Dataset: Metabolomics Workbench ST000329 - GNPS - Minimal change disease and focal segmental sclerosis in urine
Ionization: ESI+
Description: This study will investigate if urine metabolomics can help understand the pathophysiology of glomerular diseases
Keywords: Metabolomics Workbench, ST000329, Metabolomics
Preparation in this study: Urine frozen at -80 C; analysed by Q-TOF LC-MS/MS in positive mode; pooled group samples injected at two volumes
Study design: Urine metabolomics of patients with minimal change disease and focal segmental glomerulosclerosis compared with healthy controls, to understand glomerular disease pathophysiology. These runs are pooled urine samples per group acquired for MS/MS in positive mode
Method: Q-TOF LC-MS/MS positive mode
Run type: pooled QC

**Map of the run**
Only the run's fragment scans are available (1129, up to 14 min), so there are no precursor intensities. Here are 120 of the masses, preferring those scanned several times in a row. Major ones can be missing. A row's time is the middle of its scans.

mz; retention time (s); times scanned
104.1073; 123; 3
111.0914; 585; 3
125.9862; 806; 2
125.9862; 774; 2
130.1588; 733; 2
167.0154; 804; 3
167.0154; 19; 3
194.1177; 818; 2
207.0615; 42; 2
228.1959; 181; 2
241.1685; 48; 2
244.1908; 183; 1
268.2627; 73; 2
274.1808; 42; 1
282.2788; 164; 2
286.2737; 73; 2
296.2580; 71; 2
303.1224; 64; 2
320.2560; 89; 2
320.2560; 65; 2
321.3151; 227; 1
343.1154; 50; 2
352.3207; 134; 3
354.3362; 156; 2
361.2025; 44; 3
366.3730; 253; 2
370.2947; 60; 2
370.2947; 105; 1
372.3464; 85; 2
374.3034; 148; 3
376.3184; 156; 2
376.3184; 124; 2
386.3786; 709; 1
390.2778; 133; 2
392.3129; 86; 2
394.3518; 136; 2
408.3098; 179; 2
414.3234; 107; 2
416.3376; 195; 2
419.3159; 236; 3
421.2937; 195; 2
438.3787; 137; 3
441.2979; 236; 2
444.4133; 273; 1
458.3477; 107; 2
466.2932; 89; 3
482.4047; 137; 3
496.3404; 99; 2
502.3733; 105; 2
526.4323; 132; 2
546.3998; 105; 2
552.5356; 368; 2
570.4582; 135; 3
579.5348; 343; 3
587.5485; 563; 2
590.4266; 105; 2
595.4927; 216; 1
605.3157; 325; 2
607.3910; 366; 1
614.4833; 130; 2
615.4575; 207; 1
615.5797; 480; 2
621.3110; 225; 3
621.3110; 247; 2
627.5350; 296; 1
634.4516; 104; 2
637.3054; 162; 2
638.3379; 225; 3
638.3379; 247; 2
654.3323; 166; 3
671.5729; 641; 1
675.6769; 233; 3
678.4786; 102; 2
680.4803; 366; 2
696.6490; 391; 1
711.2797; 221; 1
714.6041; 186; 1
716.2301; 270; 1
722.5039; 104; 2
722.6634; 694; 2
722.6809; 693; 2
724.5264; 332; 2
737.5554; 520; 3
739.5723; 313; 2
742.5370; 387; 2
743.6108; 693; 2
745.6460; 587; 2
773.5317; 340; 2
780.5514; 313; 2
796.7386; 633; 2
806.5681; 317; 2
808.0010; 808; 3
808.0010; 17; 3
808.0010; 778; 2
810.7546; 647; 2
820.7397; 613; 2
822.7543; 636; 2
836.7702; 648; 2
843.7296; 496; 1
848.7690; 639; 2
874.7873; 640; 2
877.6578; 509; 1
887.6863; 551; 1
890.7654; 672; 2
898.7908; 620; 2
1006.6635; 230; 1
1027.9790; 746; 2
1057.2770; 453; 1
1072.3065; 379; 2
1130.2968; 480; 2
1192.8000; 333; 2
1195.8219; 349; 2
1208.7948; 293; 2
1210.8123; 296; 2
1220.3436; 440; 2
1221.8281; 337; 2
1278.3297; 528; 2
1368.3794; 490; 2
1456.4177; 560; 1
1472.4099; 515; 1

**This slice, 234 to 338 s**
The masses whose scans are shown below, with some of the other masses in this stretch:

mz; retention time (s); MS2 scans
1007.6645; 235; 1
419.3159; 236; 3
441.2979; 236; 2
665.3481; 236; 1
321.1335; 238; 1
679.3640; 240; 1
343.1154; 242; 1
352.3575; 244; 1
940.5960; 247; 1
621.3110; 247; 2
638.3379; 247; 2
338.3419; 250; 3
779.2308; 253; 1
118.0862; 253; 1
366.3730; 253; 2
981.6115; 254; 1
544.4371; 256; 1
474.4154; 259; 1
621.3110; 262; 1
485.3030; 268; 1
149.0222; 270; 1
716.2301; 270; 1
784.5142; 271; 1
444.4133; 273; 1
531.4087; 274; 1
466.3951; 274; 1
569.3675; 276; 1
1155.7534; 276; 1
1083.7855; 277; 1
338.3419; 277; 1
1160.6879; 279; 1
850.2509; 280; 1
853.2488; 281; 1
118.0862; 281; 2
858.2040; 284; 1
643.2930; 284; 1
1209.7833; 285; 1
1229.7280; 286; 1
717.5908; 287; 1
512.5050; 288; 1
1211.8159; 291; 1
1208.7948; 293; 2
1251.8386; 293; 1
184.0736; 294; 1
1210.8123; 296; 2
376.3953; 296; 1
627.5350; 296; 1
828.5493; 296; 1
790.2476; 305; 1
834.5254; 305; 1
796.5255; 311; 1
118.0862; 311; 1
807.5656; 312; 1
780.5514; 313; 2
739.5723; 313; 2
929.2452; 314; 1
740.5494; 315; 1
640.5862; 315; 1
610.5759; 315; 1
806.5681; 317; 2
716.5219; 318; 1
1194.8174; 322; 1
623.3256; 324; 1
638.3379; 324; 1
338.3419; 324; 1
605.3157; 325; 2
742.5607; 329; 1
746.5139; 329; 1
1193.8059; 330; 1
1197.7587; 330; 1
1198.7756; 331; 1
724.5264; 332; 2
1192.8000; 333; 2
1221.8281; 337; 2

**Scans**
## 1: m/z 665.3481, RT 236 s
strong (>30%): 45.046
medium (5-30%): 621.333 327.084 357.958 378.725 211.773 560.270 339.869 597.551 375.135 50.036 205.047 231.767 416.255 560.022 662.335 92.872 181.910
No formula scored well. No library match.

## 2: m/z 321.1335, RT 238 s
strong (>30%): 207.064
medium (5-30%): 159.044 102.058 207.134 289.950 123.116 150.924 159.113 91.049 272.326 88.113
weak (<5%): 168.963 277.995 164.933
Tentatively mycophenolic acid, COc1c(C)c2c(c(O)c1CC=C(C)CCC(=O)O)C(=O)OC2 or a related isomer (C17H20O6, [M+H]+).
Candidates for C17H20O6 [M+H]+, with the chance of each:
- mycophenolic acid, COc1c(C)c2c(c(O)c1CC=C(C)CCC(=O)O)C(=O)OC2 (0.43)
- COc1c(C)c2c(c(O)c1CCC(C)=CCC(=O)O)C(=O)OC2 (0.17)
- COc1c(C)c2c(c(O)c1CC=CCCCC(=O)O)C(=O)OC2 (0.10)
- COc1c(C)c2c(c(O)c1CC=CCC(C)C(=O)O)C(=O)OC2 (0.04)
- COc1c(C)c2c(c(O)c1CCC=CCCC(=O)O)C(=O)OC2 (0.04)
- something else (0.22)
Peak formulas, by exact mass:
- 123.116 C9H15+ (C8H6O6 lost)
- 159.044 C10H7O2+ (C7H14O4 lost)
- 207.064 C11H11O4+ (C6H10O2 lost)

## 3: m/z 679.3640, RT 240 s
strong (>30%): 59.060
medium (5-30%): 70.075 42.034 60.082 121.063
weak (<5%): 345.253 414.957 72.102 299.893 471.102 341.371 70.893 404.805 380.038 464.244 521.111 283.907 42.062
Low-mass fragments fit 59.060 C2H7N2+, 42.034 C2H4N+. No formula scored well. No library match.

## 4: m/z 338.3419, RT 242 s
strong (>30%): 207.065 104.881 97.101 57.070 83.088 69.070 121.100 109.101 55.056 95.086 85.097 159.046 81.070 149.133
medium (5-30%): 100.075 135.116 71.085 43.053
Ion formula C22H44NO+; adduct and structure open. Much of the strong signal is not assigned to this ion.

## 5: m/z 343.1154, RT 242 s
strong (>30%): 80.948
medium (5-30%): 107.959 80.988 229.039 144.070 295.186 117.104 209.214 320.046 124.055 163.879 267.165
Ion formula C17H20NaO6+; adduct and structure open. Another ion of the same compound would help confirm this. Much of the strong signal is not assigned to this ion.

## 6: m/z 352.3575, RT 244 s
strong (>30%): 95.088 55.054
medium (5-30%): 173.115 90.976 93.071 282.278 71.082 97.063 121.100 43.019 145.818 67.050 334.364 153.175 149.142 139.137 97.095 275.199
Low-mass fragments fit 121.100 C9H13+, 55.054 C4H7+, 43.019 C2H3O+. No formula scored well. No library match.

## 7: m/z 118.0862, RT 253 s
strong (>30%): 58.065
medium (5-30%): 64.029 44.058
Ion formula C5H12NO2+; adduct and structure open.
Peak formulas, by exact mass:
- 58.065 C3H8N+ (C2H4O2 lost)

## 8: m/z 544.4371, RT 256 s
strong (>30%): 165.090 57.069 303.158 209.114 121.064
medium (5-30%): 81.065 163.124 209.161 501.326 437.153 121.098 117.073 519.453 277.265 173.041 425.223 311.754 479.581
Tentative composition C34H58NO4+.
Peak formulas, by exact mass:
- 121.064 C8H9O+
- 165.090 C10H13O2+
- 303.158 C18H23O4+

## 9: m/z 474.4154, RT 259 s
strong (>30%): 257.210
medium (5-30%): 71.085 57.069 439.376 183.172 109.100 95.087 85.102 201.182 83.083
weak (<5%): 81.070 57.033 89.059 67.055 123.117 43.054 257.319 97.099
DG 12:0_12:0, C27H52O5, [M+NH4]+; diacylglycerol by its class-specific fragments.
Peak formulas, by exact mass:
- 57.069 C4H9+
- 71.085 C5H11+
- 81.070 C6H9+
- 109.100 C8H13+
- 257.210 C15H29O3+
- 439.376 C27H51O4+ (H2O + NH3 lost)

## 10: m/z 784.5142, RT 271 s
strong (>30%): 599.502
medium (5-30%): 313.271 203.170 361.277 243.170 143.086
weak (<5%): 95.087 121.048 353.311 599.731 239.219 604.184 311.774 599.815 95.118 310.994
phosphatidylserine; PS 36:4; C42H74NO10P; [M+H]+. Only the total of carbons and double bonds is known.
Peak formulas, by exact mass:
- 143.086 C11H11+
- 313.271 C19H37O3+
- 599.502 C39H67O4+ (C3H8NO6P lost)

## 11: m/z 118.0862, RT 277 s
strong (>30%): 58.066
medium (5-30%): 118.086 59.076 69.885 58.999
Ion formula C5H12NO2+; adduct and structure open.
Peak formulas, by exact mass:
- 58.066 C3H8N+ (C2H4O2 lost)
- 118.086 C5H12NO2+ (precursor)

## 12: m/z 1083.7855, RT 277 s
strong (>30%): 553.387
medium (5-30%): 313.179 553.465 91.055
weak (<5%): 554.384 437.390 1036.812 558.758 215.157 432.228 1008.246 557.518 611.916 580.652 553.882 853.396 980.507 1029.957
Ion formula C60H116NaO10S2+; adduct and structure open. Another ion of the same compound would help confirm this. Much of the strong signal is not assigned to this ion.

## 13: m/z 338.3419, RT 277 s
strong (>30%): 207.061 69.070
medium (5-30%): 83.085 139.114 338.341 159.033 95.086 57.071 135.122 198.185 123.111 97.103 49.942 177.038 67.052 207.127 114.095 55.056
Ion formula C22H44NO+; adduct and structure open.

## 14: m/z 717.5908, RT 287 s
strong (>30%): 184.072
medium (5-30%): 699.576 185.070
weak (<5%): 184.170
sphingomyelin; SM 35:1;O2; C40H81N2O6P; [M+H]+. Only the total of carbons and double bonds is known.
Peak formulas, by exact mass:
- 184.072 C5H15NO4P+
- 185.070 C11H9N2O+
- 699.576 C40H80N2O5P+ (H2O lost)

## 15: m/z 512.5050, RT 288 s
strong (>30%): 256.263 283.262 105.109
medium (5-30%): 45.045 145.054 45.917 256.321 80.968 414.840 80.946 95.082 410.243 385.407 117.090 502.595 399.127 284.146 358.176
Tentative composition C32H66NO3+.
Peak formulas, by exact mass:
- 117.090 C6H13O2+
- 256.263 C16H34NO+
- 283.262 C18H35O2+

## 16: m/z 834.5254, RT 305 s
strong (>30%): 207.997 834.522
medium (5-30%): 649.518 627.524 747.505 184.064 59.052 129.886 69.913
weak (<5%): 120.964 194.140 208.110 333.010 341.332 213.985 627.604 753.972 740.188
Tentative composition C44H78NNaO10P+.
Peak formulas, by exact mass:
- 207.997 C3H8NNaO6P+
- 649.518 C43H69O4+
- 834.522 C44H78NNaO10P+ (precursor)

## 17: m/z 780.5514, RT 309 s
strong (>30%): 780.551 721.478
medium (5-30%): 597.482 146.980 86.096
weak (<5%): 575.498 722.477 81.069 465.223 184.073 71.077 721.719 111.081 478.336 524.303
Ion C42H80NNaO8P+, likely [M+Na]+ of C42H80NO8P; structure open. Likely class: Glycerophospholipids.
Peak formulas, by exact mass:
- 86.096 C5H12N+
- 721.478 C39H71NaO8P+ (C3H9N lost)
- 780.551 C42H80NNaO8P+ (precursor)

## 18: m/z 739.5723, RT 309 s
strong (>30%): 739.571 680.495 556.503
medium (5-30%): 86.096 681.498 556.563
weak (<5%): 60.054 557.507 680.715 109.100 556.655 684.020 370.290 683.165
Ion C40H81N2NaO6P+, likely [M+Na]+ of C40H81N2O6P; structure open. Likely class: Sphingolipids.
Peak formulas, by exact mass:
- 86.096 C5H12N+
- 556.503 C35H67NNaO2+ (C5H14NO4P lost)
- 556.563 C35H74NO3+ (C5H7NNaO3P lost)
- 680.495 C37H72NNaO6P+ (C3H9N lost)
- 739.571 C40H81N2NaO6P+ (precursor)

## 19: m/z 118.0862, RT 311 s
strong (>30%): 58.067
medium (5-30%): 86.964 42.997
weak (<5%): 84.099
Ion formula C5H12NO2+; adduct and structure open. Much of the strong signal is not assigned to this ion.

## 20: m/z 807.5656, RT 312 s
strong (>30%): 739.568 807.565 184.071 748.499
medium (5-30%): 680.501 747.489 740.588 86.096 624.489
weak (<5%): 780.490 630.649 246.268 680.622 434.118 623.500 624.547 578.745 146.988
Tentative composition C44H82NNaO8P+. What was isolated is the M+1 isotope of that ion.

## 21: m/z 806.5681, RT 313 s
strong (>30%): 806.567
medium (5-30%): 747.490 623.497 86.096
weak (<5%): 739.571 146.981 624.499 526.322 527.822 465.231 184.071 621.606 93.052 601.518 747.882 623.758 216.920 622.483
Likely the lipid PC 36:3 (C44H82NO8P, [M+Na]+).
Peak formulas, by exact mass:
- 86.096 C5H12N+
- 146.981 C2H5NaO4P+
- 526.322 C26H50NNaO6P+
- 601.518 C39H69O4+
- 747.490 C41H73NaO8P+ (C3H9N lost)
- 806.567 C44H82NNaO8P+ (precursor)

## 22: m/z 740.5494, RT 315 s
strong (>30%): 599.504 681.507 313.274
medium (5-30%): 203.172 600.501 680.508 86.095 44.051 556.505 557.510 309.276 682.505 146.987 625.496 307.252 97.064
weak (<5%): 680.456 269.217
Tentative composition C38H78NO12+. The call may need more than this one scan.

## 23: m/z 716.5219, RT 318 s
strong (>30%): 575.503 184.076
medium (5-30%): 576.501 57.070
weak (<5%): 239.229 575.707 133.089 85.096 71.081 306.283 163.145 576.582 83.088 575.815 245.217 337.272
Ion formula C39H75NO8P+; adduct and structure open.
Peak formulas, by exact mass:
- 57.070 C4H9+
- 184.076 C12H10NO+
- 575.503 C37H67O4+ (C2H8NO4P lost)

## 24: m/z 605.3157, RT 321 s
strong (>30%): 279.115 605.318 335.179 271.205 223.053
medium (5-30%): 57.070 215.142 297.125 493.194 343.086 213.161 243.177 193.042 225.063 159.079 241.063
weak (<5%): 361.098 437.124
C33H50O6P2, [M+H]+: Bis (2,4-di-tert-butylphenyl) pentaerythritol diphosphite or an isomer (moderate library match). CC(C)(C)c1ccc(OP2OCC3(CO2)COP(Oc2ccc(C(C)(C)C)cc2C(C)(C)C)OC3)c(C(C)(C)C)c1.
Peak formulas, by exact mass:
- 215.142 C15H19O+
- 271.205 C19H27O+
- 605.318 C33H51O6P2+ (precursor)

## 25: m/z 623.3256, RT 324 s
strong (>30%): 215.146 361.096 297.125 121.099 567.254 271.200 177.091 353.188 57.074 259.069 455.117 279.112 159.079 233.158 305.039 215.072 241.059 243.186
Tentative composition C33H53O7P2+. Another ion of the same compound would help confirm this.

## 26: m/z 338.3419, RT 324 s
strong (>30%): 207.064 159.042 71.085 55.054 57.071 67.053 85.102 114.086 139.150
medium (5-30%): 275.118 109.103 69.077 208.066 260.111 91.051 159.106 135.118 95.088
Tentative composition C22H44NO+. Much of the strong signal is not assigned to this ion.

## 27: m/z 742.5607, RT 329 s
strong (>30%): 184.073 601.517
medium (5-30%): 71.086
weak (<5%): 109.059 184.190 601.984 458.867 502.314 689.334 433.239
Low-mass fragments fit 71.086 C5H11+. Tentative formulas, best first: C45H76NO7+, score 0.43. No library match.

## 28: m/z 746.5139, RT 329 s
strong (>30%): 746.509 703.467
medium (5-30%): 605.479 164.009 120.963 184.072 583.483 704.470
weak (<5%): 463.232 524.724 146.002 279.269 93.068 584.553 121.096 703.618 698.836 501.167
Likely the lipid PE O-36:5 (C41H74NO7P, [M+Na]+). Another ion of the same compound would help confirm this.
Peak formulas, by exact mass:
- 164.009 C2H8NNaO4P+
- 703.467 C39H69NaO7P+ (C2H5N lost)
- 746.509 C41H74NNaO7P+ (precursor)

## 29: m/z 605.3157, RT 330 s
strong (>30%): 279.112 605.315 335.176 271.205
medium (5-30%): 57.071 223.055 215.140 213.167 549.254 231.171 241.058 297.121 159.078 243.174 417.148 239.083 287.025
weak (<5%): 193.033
C33H50O6P2, [M+H]+: Bis (2,4-di-tert-butylphenyl) pentaerythritol diphosphite or an isomer (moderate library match). CC(C)(C)c1ccc(OP2OCC3(CO2)COP(Oc2ccc(C(C)(C)C)cc2C(C)(C)C)OC3)c(C(C)(C)C)c1.
Peak formulas, by exact mass:
- 243.174 C17H23O+
- 271.205 C19H27O+
- 279.112 C8H25O6P2+
- 335.176 C19H28O3P+
- 605.315 C33H51O6P2+ (precursor)

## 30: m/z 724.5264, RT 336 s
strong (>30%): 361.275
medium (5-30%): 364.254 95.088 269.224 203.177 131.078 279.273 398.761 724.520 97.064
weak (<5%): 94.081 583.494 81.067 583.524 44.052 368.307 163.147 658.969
Ion formula C41H75NO7P+; adduct and structure open.
Peak formulas, by exact mass:
- 97.064 C6H9O+
- 163.147 C12H19+
- 269.224 C20H29+
- 361.275 C26H35N+•
- 724.520 C41H75NO7P+ (precursor)

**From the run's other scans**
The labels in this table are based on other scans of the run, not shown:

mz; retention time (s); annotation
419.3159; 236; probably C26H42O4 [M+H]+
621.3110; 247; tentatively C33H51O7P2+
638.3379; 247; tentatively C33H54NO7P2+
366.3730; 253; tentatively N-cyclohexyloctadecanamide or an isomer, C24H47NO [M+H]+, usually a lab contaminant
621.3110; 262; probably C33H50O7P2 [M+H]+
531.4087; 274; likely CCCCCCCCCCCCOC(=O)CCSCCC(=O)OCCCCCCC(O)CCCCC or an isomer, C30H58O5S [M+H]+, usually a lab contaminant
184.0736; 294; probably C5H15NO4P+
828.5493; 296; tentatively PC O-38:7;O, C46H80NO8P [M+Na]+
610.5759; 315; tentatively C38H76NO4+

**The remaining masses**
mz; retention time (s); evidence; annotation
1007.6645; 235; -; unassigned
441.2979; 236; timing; probably [M+Na]+ of the molecule that gives 419.3159 (C26H42O4)
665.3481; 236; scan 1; unassigned
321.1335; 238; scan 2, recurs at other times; tentatively mycophenolic acid or an isomer, C17H20O6 [M+H]+ (perhaps background, or a peak's tail)
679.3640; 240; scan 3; unassigned
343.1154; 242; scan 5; probably C17H20NaO6+ (the spectrum may be mixed)
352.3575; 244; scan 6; unassigned
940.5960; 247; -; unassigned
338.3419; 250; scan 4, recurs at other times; probably C22H44NO+ (the spectrum may be mixed) (perhaps background, or a peak's tail)
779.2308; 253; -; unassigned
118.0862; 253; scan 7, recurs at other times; C5H12NO2+ (perhaps background, or a peak's tail)
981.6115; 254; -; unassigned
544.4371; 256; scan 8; tentatively C34H58NO4+
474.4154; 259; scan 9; DG 12:0_12:0, C27H52O5 [M+NH4]+
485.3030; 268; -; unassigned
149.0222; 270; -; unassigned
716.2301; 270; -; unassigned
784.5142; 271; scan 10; PS 36:4, C42H74NO10P [M+H]+
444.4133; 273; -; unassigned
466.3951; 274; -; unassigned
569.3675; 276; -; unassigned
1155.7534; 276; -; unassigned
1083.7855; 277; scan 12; probably C60H116NaO10S2+ (the spectrum may be mixed)
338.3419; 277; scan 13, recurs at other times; probably C22H44NO+ (perhaps background, or a peak's tail)
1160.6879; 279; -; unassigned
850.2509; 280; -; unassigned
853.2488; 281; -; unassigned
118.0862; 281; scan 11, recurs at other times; C5H12NO2+ (perhaps background, or a peak's tail)
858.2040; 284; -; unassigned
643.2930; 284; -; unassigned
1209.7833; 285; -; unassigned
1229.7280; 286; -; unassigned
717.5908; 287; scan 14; SM 35:1;O2, C40H81N2O6P [M+H]+
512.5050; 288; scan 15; tentatively C32H66NO3+
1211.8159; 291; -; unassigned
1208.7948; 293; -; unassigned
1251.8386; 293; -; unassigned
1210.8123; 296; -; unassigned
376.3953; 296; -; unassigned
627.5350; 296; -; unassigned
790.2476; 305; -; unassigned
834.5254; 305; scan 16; tentatively C44H78NNaO10P+
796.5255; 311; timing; probably [M+K]+ of the molecule that gives 780.5514 (C42H80NO8P)
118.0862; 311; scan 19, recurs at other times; probably C5H12NO2+ (the spectrum may be mixed) (perhaps background, or a peak's tail)
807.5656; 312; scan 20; perhaps an isotope peak of C44H82NNaO8P+
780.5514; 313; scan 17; probably C42H80NO8P [M+Na]+
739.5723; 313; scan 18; probably C40H81N2O6P [M+Na]+
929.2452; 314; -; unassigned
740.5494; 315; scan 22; tentatively C38H78NO12+
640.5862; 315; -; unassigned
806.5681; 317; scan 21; likely PC 36:3, C44H82NO8P [M+Na]+
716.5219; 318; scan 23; C39H75NO8P+
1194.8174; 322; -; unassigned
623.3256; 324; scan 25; tentatively C33H53O7P2+
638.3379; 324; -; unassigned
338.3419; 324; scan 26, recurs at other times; tentatively C22H44NO+ (the spectrum may be mixed) (perhaps background, or a peak's tail)
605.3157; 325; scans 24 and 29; tentatively Bis (2,4-di-tert-butylphenyl) pentaerythritol diphosphite or an isomer, C33H50O6P2 [M+H]+, usually a lab contaminant
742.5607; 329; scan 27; unassigned
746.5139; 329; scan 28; likely PE O-36:5, C41H74NO7P [M+Na]+
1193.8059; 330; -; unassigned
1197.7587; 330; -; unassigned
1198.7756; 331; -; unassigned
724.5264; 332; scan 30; C41H75NO7P+
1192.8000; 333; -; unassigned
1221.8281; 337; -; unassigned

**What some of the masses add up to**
- At 236 s, 2 masses probably come from one molecule, C26H42O4: 419.3159 [M+H]+ and 441.2979 [M+Na]+.
- At 313 s, 2 masses probably come from one molecule, C42H80NO8P: 780.5514 [M+Na]+ and 796.5255 [M+K]+.